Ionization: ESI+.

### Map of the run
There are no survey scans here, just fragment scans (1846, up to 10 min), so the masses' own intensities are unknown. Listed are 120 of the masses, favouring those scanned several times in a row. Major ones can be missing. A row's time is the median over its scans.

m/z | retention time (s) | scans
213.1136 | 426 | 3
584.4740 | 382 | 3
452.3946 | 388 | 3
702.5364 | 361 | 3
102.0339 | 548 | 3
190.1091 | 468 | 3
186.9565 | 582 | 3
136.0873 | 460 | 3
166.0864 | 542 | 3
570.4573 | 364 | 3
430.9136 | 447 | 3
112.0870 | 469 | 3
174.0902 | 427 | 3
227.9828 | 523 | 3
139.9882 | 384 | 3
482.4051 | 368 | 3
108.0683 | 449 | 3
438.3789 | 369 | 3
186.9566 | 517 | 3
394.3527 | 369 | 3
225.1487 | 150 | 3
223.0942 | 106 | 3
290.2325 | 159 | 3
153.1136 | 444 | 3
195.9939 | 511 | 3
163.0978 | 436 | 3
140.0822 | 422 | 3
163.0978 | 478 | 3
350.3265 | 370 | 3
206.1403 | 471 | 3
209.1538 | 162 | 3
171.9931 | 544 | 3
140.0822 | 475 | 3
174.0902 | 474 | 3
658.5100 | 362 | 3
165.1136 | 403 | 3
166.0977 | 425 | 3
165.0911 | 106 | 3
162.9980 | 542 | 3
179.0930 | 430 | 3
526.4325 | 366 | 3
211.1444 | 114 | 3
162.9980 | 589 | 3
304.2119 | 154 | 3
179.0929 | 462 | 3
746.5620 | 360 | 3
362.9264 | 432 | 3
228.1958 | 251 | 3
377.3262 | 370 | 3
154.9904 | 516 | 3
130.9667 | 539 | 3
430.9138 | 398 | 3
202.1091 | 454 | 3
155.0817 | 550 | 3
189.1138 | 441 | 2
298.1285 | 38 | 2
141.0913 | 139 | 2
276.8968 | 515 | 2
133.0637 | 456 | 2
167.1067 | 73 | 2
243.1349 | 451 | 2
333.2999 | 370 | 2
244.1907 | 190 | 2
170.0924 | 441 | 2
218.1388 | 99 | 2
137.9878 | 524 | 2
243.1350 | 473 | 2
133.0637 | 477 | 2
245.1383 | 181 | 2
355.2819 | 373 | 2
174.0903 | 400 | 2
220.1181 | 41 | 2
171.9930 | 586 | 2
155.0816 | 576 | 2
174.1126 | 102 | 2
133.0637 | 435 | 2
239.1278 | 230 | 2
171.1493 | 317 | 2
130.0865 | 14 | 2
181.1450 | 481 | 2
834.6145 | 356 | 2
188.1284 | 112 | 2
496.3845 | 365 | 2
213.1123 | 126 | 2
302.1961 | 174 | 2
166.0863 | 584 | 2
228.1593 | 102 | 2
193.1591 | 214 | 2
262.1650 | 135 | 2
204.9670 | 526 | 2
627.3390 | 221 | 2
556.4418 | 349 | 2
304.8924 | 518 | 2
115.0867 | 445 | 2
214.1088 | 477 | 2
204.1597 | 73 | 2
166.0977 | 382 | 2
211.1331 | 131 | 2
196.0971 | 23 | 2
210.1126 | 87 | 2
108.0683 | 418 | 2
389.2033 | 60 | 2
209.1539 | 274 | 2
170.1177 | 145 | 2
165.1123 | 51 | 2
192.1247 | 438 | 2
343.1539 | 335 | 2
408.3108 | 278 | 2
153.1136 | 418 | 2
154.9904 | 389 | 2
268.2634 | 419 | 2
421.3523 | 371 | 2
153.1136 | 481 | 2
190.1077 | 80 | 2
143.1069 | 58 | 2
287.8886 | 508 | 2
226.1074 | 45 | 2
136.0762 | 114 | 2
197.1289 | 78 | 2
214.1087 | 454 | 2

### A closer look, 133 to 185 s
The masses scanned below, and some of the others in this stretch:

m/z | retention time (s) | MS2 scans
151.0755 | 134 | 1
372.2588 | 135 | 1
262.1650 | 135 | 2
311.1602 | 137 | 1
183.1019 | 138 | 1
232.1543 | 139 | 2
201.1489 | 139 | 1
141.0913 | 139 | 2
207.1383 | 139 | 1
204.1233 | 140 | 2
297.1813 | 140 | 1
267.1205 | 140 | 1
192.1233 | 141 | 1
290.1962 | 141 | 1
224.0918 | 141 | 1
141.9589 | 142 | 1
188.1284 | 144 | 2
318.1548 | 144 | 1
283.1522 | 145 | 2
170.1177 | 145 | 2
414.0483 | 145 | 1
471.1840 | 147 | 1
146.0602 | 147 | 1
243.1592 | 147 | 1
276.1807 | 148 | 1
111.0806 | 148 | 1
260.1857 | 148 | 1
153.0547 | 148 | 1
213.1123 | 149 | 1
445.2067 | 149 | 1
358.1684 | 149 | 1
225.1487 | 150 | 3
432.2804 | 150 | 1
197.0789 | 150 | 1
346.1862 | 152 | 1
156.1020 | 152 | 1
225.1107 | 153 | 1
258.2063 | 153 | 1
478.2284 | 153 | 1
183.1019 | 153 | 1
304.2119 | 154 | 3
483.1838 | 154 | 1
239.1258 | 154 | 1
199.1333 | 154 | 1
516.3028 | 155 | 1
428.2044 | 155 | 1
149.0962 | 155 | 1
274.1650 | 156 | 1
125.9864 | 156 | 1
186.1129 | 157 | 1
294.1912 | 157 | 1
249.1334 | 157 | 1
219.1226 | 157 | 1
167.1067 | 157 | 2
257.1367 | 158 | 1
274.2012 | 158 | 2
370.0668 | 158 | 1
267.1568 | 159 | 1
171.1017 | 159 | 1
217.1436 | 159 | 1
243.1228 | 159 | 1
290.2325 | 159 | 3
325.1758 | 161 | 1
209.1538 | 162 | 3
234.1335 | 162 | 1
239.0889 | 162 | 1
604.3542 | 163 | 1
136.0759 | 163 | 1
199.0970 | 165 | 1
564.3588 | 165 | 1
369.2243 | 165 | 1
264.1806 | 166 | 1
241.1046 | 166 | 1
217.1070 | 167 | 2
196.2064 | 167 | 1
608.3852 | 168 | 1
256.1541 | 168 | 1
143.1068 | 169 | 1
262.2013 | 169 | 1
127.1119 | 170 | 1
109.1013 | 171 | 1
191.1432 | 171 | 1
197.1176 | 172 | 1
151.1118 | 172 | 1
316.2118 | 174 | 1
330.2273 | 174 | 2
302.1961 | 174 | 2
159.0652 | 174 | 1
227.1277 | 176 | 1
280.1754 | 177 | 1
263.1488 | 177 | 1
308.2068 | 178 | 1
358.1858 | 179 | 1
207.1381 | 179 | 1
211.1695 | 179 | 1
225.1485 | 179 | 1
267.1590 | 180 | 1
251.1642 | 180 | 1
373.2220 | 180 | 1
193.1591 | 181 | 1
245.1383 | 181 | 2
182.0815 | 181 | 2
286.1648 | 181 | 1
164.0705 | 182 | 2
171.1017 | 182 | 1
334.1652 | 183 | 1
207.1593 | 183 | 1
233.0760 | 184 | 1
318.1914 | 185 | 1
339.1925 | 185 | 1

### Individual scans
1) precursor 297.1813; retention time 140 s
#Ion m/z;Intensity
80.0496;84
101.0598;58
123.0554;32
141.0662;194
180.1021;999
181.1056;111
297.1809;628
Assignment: Tentative composition C15H25N2O4+. A better scan would help confirm this. (p = 0.74).
Fragment ions: m/z 297.1809 C15H25N2O4+ (precursor); m/z 180.1021 C10H14NO2+; m/z 141.0662 C6H9N2O2+; m/z 101.0598 C5H9O2+; m/z 80.0496 C5H6N+

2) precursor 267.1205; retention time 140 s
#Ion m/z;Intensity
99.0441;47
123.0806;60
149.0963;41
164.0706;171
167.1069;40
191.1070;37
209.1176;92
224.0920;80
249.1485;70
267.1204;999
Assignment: Likely formula C12H20O5 ([M+Na]+, ion C12H20NaO5+). A better scan would help confirm this. (p = 0.81).
Fragment ions: m/z 267.1204 C12H20NaO5+ (precursor); m/z 209.1176 C12H17O3+; m/z 191.1070 C12H15O2+; m/z 167.1069 C10H15O2+; m/z 149.0963 C10H13O+; m/z 123.0806 C8H11O+; m/z 99.0441 C5H7O2+

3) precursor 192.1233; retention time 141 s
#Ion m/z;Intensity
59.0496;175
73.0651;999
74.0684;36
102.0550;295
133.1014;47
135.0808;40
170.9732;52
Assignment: Likely formula C8H17NO4 ([M+H]+, ion C8H18NO4+). (p = 0.83).
Structure candidates for C8H17NO4 [M+H]+, most likely first: 1-(1-methoxypropan-2-yloxy)propan-2-yl carbamate, COCC(C)OCC(C)OC(N)=O (0.14); 2-(2-methoxypropoxy)propyl carbamate, COC(C)COC(C)COC(N)=O (0.03); none of these (0.83)
Fragment ions: m/z 102.0550 C4H8NO2+; m/z 73.0651 C4H9O+; m/z 59.0496 C3H7O+

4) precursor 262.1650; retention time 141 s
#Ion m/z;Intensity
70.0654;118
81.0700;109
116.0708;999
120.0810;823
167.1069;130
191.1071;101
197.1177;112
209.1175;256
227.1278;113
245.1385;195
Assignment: Tentative composition C12H24NO5+. (p = 0.59).
Fragment ions: m/z 245.1385 C12H21O5+; m/z 227.1278 C12H19O4+; m/z 209.1175 C12H17O3+; m/z 197.1177 C11H17O3+; m/z 191.1071 C12H15O2+; m/z 167.1069 C10H15O2+; m/z 120.0810 C8H10N+; m/z 116.0708 C5H10NO2+; m/z 81.0700 C6H9+; m/z 70.0654 C4H8N+

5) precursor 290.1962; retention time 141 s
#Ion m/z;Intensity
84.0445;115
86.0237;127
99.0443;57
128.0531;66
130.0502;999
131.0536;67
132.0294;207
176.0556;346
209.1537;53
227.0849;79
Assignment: Tentative composition C14H28NO5+. (p = 0.56).
Fragment ions: m/z 209.1537 C13H21O2+; m/z 176.0556 C6H10NO5+; m/z 132.0294 C4H6NO4+; m/z 130.0502 C5H8NO3+; m/z 99.0443 C5H7O2+; m/z 86.0237 C3H4NO2+; m/z 84.0445 C4H6NO+

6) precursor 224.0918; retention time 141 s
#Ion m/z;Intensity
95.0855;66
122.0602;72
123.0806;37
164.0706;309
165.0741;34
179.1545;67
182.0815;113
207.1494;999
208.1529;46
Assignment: Likely formula C11H13NO4 ([M+H]+, ion C11H14NO4+). Some main peaks are unassigned, so the spectrum may be mixed.

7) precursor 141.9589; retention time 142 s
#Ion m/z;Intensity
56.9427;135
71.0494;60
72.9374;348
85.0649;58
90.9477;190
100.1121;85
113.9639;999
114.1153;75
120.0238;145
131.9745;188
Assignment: Likely inorganic or metal-containing ion. (p = 0.80)

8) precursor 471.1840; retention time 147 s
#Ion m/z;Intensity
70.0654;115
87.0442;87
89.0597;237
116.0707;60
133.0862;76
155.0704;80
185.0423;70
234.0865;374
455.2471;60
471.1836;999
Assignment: Small ions: 155.0704 C8H11O3+, 133.0862 C6H13O3+, 116.0707 C5H10NO2+, 89.0597 C4H9O2+, 87.0442 C4H7O2+, 70.0654 C4H8N+. Possible markers: 133.0862 (polyethylene glycol unit), 89.0597 (polyethylene glycol unit), 70.0654 (proline immonium). Formula: undetermined. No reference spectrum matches.

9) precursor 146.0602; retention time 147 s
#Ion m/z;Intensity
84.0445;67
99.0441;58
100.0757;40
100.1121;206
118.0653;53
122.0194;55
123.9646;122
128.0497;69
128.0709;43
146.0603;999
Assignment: Tentative composition C9H8NO+.

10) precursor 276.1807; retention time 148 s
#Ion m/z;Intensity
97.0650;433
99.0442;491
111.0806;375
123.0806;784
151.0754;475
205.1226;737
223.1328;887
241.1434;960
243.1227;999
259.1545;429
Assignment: Composition C13H26NO5+; not identified further. (p = 1.00).
Fragment ions: m/z 259.1545 C13H23O5+; m/z 241.1434 C13H21O4+; m/z 223.1328 C13H19O3+; m/z 205.1226 C13H17O2+; m/z 151.0754 C9H11O2+; m/z 123.0806 C8H11O+; m/z 111.0806 C7H11O+; m/z 99.0442 C5H7O2+; m/z 97.0650 C6H9O+

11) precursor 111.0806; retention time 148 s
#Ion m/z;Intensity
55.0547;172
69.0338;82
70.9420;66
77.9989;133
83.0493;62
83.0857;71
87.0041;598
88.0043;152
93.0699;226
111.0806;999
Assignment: Composition C7H11O+; not identified further. A better scan would help confirm this.

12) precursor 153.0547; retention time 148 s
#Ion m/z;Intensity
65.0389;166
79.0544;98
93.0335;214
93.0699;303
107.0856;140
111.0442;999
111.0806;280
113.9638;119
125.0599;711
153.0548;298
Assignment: Composition C8H9O3+; not identified further. (p = 1.00).
Fragment ions: m/z 153.0548 C8H9O3+ (precursor); m/z 125.0599 C7H9O2+; m/z 111.0442 C6H7O2+; m/z 93.0335 C6H5O+; m/z 79.0544 C6H7+; m/z 65.0389 C5H5+

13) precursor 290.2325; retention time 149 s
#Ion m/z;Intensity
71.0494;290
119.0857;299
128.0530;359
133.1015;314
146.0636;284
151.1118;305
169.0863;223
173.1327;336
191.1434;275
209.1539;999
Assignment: Tentative composition C15H32NO4+. (p = 0.74).
Fragment ions: m/z 209.1539 C13H21O2+; m/z 191.1434 C13H19O+; m/z 173.1327 C13H17+; m/z 151.1118 C10H15O+; m/z 133.1015 C10H13+; m/z 119.0857 C9H11+; m/z 71.0494 C4H7O+

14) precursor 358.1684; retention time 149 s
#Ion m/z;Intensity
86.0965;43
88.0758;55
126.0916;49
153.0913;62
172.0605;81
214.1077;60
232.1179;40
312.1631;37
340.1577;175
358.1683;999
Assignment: Mass differences fit H2O to 340.1577, CH2O2 to 312.1631. Formula candidates: C17H28NO5S+, score 0.89. If C17H28NO5S+: fragments: 340.1577 C17H26NO4S+, 312.1631 C16H26NO3S+, 232.1179 C10H18NO5+, 214.1077 C10H16NO4+, 172.0605 C7H10NO4+, 153.0913 C9H13O2+, 126.0916 C7H12NO+, 88.0758 C4H10NO+, 86.0965 C5H12N+. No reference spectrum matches.

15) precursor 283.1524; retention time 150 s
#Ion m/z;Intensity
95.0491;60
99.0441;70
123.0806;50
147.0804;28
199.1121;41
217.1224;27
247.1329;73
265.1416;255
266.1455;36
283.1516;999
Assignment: Mass differences fit H2O to 265.1416. Small ions: 123.0806 C8H11O+, 99.0441 C5H7O2+, 95.0491 C6H7O+. Formula candidates: C13H24NaO5+, score 0.22. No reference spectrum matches.

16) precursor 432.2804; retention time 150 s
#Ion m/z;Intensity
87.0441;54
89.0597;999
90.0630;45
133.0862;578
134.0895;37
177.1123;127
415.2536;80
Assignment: Likely Nonaethylene glycol, OCCOCCOCCOCCOCCOCCOCCOCCOCCO (C18H38O10, [M+NH4]+). (p = 0.88).
Structure candidates for C18H38O10 [M+NH4]+, most likely first: Nonaethylene glycol, OCCOCCOCCOCCOCCOCCOCCOCCOCCO (0.88); none of these (0.12)
Fragment ions: m/z 415.2536 C18H39O10+; m/z 177.1123 C8H17O4+ from *CCOCCOCCOCCO; m/z 133.0862 C6H13O3+ from *CCOCCOCCO; m/z 89.0597 C4H9O2+ from *CCOCCO; m/z 87.0441 C4H7O2+

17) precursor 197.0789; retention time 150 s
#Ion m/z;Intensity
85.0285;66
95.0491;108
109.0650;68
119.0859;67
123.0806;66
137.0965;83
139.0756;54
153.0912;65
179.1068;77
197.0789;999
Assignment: Small ions: 95.0491 C6H7O+, 85.0285 C4H5O2+. Formula: undetermined. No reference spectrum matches.

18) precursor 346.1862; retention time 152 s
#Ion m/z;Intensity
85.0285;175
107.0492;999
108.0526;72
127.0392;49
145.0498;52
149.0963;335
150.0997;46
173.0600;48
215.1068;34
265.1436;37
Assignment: Tentatively Rhododendrin, CC(CCc1ccc(O)cc1)OC1OC(CO)C(O)C(O)C1O or a related isomer (C16H24O7, [M+NH4]+). (p = 0.69).
Fragment ions: m/z 173.0600 C11H9O2+; m/z 149.0963 C10H13O+; m/z 145.0498 C6H9O4+; m/z 127.0392 C6H7O3+; m/z 107.0492 C7H7O+; m/z 85.0285 C4H5O2+

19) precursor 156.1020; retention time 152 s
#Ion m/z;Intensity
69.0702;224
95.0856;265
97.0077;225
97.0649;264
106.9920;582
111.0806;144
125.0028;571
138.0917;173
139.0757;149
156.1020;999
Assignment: Likely formula C8H13NO2 ([M+H]+, ion C8H14NO2+). (p = 0.80).
Fragment ions: m/z 156.1020 C8H14NO2+ (precursor); m/z 139.0757 C8H11O2+; m/z 138.0917 C8H12NO+; m/z 111.0806 C7H11O+; m/z 97.0649 C6H9O+; m/z 95.0856 C7H11+; m/z 69.0702 C5H9+

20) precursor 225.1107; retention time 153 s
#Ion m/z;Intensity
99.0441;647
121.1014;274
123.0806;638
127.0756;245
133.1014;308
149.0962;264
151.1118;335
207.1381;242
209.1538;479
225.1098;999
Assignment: Tentative composition C10H18NaO4+. This spectrum alone may not be enough to confirm it. (p = 0.58).
Fragment ions: m/z 225.1098 C10H18NaO4+ (precursor); m/z 151.1118 C10H15O+; m/z 149.0962 C10H13O+; m/z 133.1014 C10H13+; m/z 127.0756 C7H11O2+; m/z 123.0806 C8H11O+; m/z 121.1014 C9H13+; m/z 99.0441 C5H7O2+

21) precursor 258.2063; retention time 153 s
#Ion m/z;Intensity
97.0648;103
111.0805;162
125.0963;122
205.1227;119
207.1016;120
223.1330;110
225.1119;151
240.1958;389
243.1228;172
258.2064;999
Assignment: Likely formula C14H27NO3 ([M+H]+, ion C14H28NO3+). (p = 0.89).
Structure candidates for C14H27NO3 [M+H]+, most likely first: CC1NC(CCCCCCCC(=O)O)CCC1O (0.12); none of these (0.88)
Fragment ions: m/z 258.2064 C14H28NO3+ (precursor); m/z 240.1958 C14H26NO2+; m/z 125.0963 C8H13O+; m/z 111.0805 C7H11O+; m/z 97.0648 C6H9O+

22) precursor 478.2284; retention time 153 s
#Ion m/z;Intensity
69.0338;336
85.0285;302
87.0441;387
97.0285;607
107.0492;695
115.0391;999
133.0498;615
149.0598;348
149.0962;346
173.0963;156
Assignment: C21H32O11, [M+NH4]+, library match (level 2). SMILES CC(CCc1ccc(O)cc1)OC1OC(COC2OCC(O)(CO)C2O)C(O)C(O)C1O No standard was run, so an isomer is possible.
Fragment ions: m/z 173.0963 C12H13O+; m/z 149.0962 C10H13O+; m/z 149.0598 C9H9O2+; m/z 133.0498 C5H9O4+; m/z 115.0391 C5H7O3+; m/z 107.0492 C7H7O+; m/z 97.0285 C5H5O2+; m/z 87.0441 C4H7O2+; m/z 85.0285 C4H5O2+; m/z 69.0338 C4H5O+

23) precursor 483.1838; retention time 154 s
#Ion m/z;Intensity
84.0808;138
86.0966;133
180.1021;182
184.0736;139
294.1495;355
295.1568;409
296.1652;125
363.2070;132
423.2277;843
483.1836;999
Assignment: Comes out with scan 22, and the two masses fit one molecule, C21H32O11, as [M+NH4]+ there and [M+Na]+ here. Going by this scan only: Small ions: 86.0966 C5H12N+, 84.0808 C5H10N+. Possible markers: 84.0808 (lysine or pipecolate immonium). Formula: undetermined. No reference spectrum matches.

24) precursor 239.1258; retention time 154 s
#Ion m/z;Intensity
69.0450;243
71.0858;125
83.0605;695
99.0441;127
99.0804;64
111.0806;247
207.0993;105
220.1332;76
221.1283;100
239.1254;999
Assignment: Tentative composition C11H20NaO4+. A better scan would help confirm this.

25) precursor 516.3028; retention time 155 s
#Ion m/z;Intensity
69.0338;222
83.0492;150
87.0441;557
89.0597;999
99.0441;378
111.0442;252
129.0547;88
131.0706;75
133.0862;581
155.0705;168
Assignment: Tentative composition C22H46NO12+. (p = 0.69).
Structure candidates for C22H42O12 [M+NH4]+, most likely first: OCCOCCOCCOCCOC1COC2C(OCCOCCOCCOCCO)COC12 (0.28); O=C(CCCCC(=O)OCCOCCOCCOCCO)OCCOCCOCCOCCO (0.06); OCCOCCOCCOCCOCCOC1COC2C(OCCOCCOCCO)COC12 (in silico) (0.03); none of these (0.63)
Fragment ions: m/z 155.0705 C8H11O3+; m/z 133.0862 C6H13O3+; m/z 131.0706 C6H11O3+; m/z 129.0547 C6H9O3+; m/z 111.0442 C6H7O2+; m/z 99.0441 C5H7O2+; m/z 89.0597 C4H9O2+; m/z 87.0441 C4H7O2+; m/z 83.0492 C5H7O+; m/z 69.0338 C4H5O+

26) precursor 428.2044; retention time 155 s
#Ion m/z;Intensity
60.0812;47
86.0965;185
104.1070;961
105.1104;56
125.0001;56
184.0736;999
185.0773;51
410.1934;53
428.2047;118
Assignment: Likely the lipid LPC 9:1;O2 (C17H34NO9P, [M+H]+). (p = 0.78).
Fragment ions: m/z 428.2047 C17H35NO9P+ (precursor); m/z 410.1934 C17H33NO8P+; m/z 184.0736 C5H15NO4P+; m/z 125.0001 C2H6O4P+; m/z 104.1070 C5H14NO+; m/z 86.0965 C5H12N+; m/z 60.0812 C3H10N+

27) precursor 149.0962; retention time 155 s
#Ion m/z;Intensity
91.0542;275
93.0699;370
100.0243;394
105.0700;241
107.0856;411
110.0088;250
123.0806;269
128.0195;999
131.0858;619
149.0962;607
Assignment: Composition C10H13O+; not identified further. (p = 0.95).
Fragment ions: m/z 149.0962 C10H13O+ (precursor); m/z 131.0858 C10H11+; m/z 123.0806 C8H11O+; m/z 107.0856 C8H11+; m/z 105.0700 C8H9+; m/z 93.0699 C7H9+; m/z 91.0542 C7H7+

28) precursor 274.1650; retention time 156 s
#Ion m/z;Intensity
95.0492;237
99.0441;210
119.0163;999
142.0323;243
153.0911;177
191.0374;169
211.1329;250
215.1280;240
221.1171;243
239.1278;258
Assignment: Likely formula C13H20O5 ([M+NH4]+, ion C13H24NO5+). (p = 0.92).
Fragment ions: m/z 239.1278 C13H19O4+; m/z 221.1171 C13H17O3+; m/z 215.1280 C11H19O4+; m/z 211.1329 C12H19O3+; m/z 153.0911 C9H13O2+; m/z 99.0441 C5H7O2+; m/z 95.0492 C6H7O+

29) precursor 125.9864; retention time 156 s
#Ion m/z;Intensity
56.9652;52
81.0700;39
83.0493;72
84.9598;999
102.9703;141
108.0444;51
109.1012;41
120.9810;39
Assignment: Probably not a sample metabolite as such: calcium adduct ion, CaC3H4NO2+. (p = 0.65)

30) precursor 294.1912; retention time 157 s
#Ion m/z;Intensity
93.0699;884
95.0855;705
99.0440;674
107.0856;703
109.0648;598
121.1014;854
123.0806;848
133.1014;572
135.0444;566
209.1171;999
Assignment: Tentative composition C13H28NO6+. (p = 0.59).
Fragment ions: m/z 209.1171 C12H17O3+; m/z 135.0444 C8H7O2+; m/z 133.1014 C10H13+; m/z 123.0806 C8H11O+; m/z 121.1014 C9H13+; m/z 109.0648 C7H9O+; m/z 107.0856 C8H11+; m/z 99.0440 C5H7O2+; m/z 95.0855 C7H11+; m/z 93.0699 C7H9+

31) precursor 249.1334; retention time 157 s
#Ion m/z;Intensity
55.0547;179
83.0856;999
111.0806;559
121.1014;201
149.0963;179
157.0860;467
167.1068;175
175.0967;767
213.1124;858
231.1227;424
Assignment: Tentatively the lipid MG 8:1;O2 (C11H20O6, [M+H]+). (p = 0.57).
Fragment ions: m/z 231.1227 C11H19O5+; m/z 213.1124 C11H17O4+; m/z 175.0967 C8H15O4+; m/z 167.1068 C10H15O2+; m/z 157.0860 C8H13O3+; m/z 149.0963 C10H13O+; m/z 121.1014 C9H13+; m/z 111.0806 C7H11O+; m/z 83.0856 C6H11+; m/z 55.0547 C4H7+

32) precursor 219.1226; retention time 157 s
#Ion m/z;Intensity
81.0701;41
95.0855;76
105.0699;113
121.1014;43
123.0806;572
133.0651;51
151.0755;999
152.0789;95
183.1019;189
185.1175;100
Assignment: Likely formula C10H18O5 ([M+H]+, ion C10H19O5+). (p = 0.98).
Fragment ions: m/z 183.1019 C10H15O3+; m/z 151.0755 C9H11O2+; m/z 133.0651 C9H9O+; m/z 123.0806 C8H11O+; m/z 121.1014 C9H13+; m/z 105.0699 C8H9+; m/z 95.0855 C7H11+; m/z 81.0701 C6H9+

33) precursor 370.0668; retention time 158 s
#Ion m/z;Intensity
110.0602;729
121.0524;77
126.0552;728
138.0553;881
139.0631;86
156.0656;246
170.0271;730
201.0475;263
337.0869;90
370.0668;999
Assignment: Likely formula C15H13F2N3O4S ([M+H]+, ion C15H14F2N3O4S+). (p = 0.98). Class: Benzimidazoles.
Fragment ions: m/z 370.0668 C15H14F2N3O4S+ (precursor); m/z 337.0869 C15H13F2N3O4+•; m/z 170.0271 C7H8NO2S+; m/z 126.0552 C6H8NO2+; m/z 110.0602 C6H8NO+

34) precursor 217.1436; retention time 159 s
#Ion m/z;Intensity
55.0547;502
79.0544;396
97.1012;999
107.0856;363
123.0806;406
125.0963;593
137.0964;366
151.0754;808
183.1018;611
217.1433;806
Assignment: Tentatively the lipid MG 8:1 (C11H20O4, [M+H]+). (p = 0.56).
Fragment ions: m/z 217.1433 C11H21O4+ (precursor); m/z 183.1018 C10H15O3+; m/z 151.0754 C9H11O2+; m/z 137.0964 C9H13O+; m/z 125.0963 C8H13O+; m/z 123.0806 C8H11O+; m/z 107.0856 C8H11+; m/z 97.1012 C7H13+; m/z 79.0544 C6H7+; m/z 55.0547 C4H7+

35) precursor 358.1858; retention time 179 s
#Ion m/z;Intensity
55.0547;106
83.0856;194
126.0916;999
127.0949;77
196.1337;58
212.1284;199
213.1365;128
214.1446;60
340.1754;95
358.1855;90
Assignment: Precursor ion composition C17H28NO7+; no structure assigned.
Fragment ions: m/z 358.1855 C17H28NO7+ (precursor); m/z 340.1754 C17H26NO6+; m/z 214.1446 C11H20NO3+; m/z 212.1284 C11H18NO3+; m/z 196.1337 C11H18NO2+; m/z 126.0916 C7H12NO+; m/z 83.0856 C6H11+; m/z 55.0547 C4H7+

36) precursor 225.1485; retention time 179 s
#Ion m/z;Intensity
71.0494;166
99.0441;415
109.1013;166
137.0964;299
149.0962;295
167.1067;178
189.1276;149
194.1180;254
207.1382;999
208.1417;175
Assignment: Composition C13H21O3+; not identified further. (p = 1.00).
Fragment ions: m/z 207.1382 C13H19O2+; m/z 189.1276 C13H17O+; m/z 167.1067 C10H15O2+; m/z 149.0962 C10H13O+; m/z 137.0964 C9H13O+; m/z 109.1013 C8H13+; m/z 99.0441 C5H7O2+; m/z 71.0494 C4H7O+

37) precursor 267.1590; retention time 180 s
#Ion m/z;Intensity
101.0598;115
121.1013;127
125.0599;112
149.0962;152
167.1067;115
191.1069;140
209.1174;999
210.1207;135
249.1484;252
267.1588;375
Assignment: Composition C15H23O4+; not identified further. (p = 1.00).
Fragment ions: m/z 267.1588 C15H23O4+ (precursor); m/z 249.1484 C15H21O3+; m/z 209.1174 C12H17O3+; m/z 191.1069 C12H15O2+; m/z 167.1067 C10H15O2+; m/z 149.0962 C10H13O+; m/z 125.0599 C7H9O2+; m/z 121.1013 C9H13+; m/z 101.0598 C5H9O2+

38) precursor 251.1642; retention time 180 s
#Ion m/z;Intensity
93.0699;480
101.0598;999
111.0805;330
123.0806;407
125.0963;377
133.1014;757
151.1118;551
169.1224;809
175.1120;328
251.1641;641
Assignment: Composition C15H23O3+; not identified further. (p = 1.00).
Fragment ions: m/z 251.1641 C15H23O3+ (precursor); m/z 175.1120 C12H15O+; m/z 169.1224 C10H17O2+; m/z 151.1118 C10H15O+; m/z 133.1014 C10H13+; m/z 125.0963 C8H13O+; m/z 123.0806 C8H11O+; m/z 111.0805 C7H11O+; m/z 101.0598 C5H9O2+; m/z 93.0699 C7H9+

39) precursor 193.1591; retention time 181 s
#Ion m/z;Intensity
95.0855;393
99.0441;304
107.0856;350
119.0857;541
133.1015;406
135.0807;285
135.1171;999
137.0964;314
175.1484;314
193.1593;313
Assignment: Composition C13H21O+; not identified further. (p = 1.00).
Fragment ions: m/z 193.1593 C13H21O+ (precursor); m/z 175.1484 C13H19+; m/z 137.0964 C9H13O+; m/z 135.1171 C10H15+; m/z 135.0807 C9H11O+; m/z 133.1015 C10H13+; m/z 119.0857 C9H11+; m/z 107.0856 C8H11+; m/z 95.0855 C7H11+

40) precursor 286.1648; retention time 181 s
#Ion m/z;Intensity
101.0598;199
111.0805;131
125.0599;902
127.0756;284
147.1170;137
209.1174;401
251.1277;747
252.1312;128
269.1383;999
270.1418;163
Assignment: Likely formula C14H20O5 ([M+NH4]+, ion C14H24NO5+). (p = 0.97).
Structure candidates for C14H20O5 [M+NH4]+, most likely first: CC1(C2CCC(C3(C)CCC(=O)O3)O2)CCC(=O)O1 (0.47); none of these (0.53)
Fragment ions: m/z 269.1383 C14H21O5+; m/z 251.1277 C14H19O4+; m/z 209.1174 C12H17O3+; m/z 147.1170 C11H15+; m/z 127.0756 C7H11O2+; m/z 125.0599 C7H9O2+; m/z 111.0805 C7H11O+; m/z 101.0598 C5H9O2+

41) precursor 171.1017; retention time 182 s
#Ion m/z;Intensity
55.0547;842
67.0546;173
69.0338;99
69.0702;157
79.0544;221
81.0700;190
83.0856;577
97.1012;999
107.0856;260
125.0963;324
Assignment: Composition C9H15O3+; not identified further. (p = 1.00). Class: Lactones.
Fragment ions: m/z 125.0963 C8H13O+; m/z 107.0856 C8H11+; m/z 97.1012 C7H13+; m/z 83.0856 C6H11+; m/z 81.0700 C6H9+; m/z 79.0544 C6H7+; m/z 69.0702 C5H9+; m/z 69.0338 C4H5O+; m/z 67.0546 C5H7+; m/z 55.0547 C4H7+

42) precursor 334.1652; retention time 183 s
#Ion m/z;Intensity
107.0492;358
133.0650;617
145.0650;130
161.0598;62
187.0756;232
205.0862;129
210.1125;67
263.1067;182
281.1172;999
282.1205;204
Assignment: Likely formula C18H20O5 ([M+NH4]+, ion C18H24NO5+). (p = 0.96).
Fragment ions: m/z 281.1172 C18H17O3+; m/z 263.1067 C18H15O2+; m/z 210.1125 C11H16NO3+; m/z 205.0862 C12H13O3+; m/z 187.0756 C12H11O2+; m/z 161.0598 C10H9O2+; m/z 145.0650 C10H9O+; m/z 133.0650 C9H9O+; m/z 107.0492 C7H7O+

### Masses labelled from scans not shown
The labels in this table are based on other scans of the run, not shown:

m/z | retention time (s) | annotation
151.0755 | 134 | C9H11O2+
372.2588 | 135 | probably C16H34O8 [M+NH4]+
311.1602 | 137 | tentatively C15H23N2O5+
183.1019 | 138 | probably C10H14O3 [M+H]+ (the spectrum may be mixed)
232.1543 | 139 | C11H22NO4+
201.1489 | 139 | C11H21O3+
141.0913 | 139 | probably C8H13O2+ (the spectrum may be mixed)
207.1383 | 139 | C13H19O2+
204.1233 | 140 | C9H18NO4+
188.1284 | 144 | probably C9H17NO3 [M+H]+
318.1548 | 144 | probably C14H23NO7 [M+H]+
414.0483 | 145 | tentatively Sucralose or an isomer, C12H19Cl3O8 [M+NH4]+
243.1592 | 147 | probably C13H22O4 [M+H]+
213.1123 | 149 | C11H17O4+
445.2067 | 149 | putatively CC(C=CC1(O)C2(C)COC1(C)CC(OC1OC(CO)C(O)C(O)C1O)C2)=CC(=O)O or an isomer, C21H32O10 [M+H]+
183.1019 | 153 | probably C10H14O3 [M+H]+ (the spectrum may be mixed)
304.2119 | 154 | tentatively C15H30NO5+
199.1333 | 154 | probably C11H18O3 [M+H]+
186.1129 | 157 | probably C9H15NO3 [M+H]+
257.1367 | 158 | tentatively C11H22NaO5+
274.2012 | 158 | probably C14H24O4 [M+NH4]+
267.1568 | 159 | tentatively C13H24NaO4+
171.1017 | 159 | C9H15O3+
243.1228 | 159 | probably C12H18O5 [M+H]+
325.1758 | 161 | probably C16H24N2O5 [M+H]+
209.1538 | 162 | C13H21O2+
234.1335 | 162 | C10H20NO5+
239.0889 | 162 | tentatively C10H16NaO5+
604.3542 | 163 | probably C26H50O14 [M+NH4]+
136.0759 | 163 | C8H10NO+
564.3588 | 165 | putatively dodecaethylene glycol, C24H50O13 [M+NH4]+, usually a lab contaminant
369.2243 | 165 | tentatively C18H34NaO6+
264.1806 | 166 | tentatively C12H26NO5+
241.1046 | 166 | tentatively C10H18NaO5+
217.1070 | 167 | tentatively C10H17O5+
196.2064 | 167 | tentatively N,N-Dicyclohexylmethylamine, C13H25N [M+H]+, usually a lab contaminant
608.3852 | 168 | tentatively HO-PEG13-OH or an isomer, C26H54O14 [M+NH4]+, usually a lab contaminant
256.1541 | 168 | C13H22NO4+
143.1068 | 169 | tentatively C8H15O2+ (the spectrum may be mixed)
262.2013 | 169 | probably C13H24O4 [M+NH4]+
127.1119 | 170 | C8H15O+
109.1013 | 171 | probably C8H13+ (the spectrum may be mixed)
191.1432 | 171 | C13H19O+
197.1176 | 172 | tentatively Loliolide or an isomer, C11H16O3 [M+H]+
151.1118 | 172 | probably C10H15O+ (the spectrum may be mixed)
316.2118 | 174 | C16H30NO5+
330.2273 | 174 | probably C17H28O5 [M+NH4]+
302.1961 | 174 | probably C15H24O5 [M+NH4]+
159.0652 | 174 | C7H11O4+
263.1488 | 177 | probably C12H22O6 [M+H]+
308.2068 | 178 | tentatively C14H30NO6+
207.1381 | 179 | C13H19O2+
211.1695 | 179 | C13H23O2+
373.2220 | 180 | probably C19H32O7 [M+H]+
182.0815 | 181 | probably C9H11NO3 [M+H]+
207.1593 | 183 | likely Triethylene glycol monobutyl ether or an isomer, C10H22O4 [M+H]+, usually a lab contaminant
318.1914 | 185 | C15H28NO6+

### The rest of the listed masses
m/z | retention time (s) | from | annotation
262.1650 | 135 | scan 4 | tentatively C12H24NO5+
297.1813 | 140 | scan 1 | tentatively C15H25N2O4+
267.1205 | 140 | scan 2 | probably C12H20O5 [M+Na]+
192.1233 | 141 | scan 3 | probably C8H17NO4 [M+H]+
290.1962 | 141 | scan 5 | tentatively C14H28NO5+
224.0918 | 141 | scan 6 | probably C11H13NO4 [M+H]+ (the spectrum may be mixed)
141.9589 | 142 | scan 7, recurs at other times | probably an inorganic or metal-containing ion (perhaps background, or a peak's tail)
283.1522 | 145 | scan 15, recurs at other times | no label (perhaps background, or a peak's tail)
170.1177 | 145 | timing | probably [M+H-H2O]+ of the molecule that gives 188.1284 (C9H17NO3)
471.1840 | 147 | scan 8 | no label
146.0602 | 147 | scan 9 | tentatively C9H8NO+
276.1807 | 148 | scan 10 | C13H26NO5+
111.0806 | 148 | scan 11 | probably C7H11O+
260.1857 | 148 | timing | probably [M+NH4]+ of the molecule that gives 243.1592 (C13H22O4)
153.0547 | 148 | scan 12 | C8H9O3+
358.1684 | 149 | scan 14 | no label
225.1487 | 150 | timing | probably [M+H-H2O]+ of the molecule that gives 243.1592 (C13H22O4)
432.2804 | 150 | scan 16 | likely Nonaethylene glycol, C18H38O10 [M+NH4]+, usually a lab contaminant
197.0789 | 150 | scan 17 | no label
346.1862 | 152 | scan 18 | tentatively Rhododendrin or an isomer, C16H24O7 [M+NH4]+
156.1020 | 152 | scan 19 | probably C8H13NO2 [M+H]+
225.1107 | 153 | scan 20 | tentatively C10H18NaO4+
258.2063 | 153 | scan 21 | probably C14H27NO3 [M+H]+
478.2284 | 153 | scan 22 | putatively CC(CCc1ccc(O)cc1)OC1OC(COC2OCC(O)(CO)C2O)C(O)C(O)C1O or an isomer, C21H32O11 [M+NH4]+
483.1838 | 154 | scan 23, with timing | probably [M+Na]+ of the molecule that gives 478.2284 (C21H32O11)
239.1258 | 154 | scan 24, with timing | probably [M+Na]+ of the molecule that gives 217.1436 (tentatively MG 8:1)
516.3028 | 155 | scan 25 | tentatively C22H46NO12+
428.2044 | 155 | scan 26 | likely LPC 9:1;O2, C17H34NO9P [M+H]+
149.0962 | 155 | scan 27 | C10H13O+
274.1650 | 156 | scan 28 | probably C13H20O5 [M+NH4]+
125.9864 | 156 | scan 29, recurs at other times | probably a calcium adduct ion (perhaps background, or a peak's tail)
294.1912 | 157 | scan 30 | tentatively C13H28NO6+
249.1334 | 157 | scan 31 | tentatively MG 8:1;O2, C11H20O6 [M+H]+
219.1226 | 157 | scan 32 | probably C10H18O5 [M+H]+
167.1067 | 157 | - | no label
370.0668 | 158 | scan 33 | probably C15H13F2N3O4S [M+H]+
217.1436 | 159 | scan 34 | tentatively MG 8:1, C11H20O4 [M+H]+
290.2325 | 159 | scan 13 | tentatively C15H32NO4+
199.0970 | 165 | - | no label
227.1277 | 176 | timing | probably [M+H-2H2O]+ of the molecule that gives 263.1488 (C12H22O6)
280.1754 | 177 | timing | probably [M+NH4]+ of the molecule that gives 263.1488 (C12H22O6)
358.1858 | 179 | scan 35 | C17H28NO7+
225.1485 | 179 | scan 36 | C13H21O3+
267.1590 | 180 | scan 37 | C15H23O4+
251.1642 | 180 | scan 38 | C15H23O3+
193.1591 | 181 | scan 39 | C13H21O+
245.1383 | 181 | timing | probably [M+H-H2O]+ of the molecule that gives 263.1488 (C12H22O6)
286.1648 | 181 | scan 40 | probably C14H20O5 [M+NH4]+
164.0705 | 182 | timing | probably [M+H-H2O]+ of the molecule that gives 182.0815 (C9H11NO3)
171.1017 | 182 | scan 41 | C9H15O3+
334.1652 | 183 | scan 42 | probably C18H20O5 [M+NH4]+
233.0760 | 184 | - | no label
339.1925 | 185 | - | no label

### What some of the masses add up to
- At 144 s, 2 masses probably come from one molecule, C9H17NO3: 188.1284 [M+H]+ and 170.1177 [M+H-H2O]+.
- At 147 s, 3 masses probably come from one molecule, C13H22O4: 243.1592 [M+H]+, 260.1857 [M+NH4]+ and 225.1487 [M+H-H2O]+.
- At 153 s, 2 masses probably come from one molecule, putatively CC(CCc1ccc(O)cc1)OC1OC(COC2OCC(O)(CO)C2O)C(O)C(O)C1O or an isomer (C21H32O11): 478.2284 [M+NH4]+ and 483.1838 [M+Na]+.
- At 159 s, 2 masses probably come from one molecule, tentatively MG 8:1 (C11H20O4): 217.1436 [M+H]+ and 239.1258 [M+Na]+.
- At 177 s, 4 masses probably come from one molecule, C12H22O6: 263.1488 [M+H]+, 280.1754 [M+NH4]+, 245.1383 [M+H-H2O]+ and 227.1277 [M+H-2H2O]+.
- At 181 s, 2 masses probably come from one molecule, C9H11NO3: 182.0815 [M+H]+ and 164.0705 [M+H-H2O]+.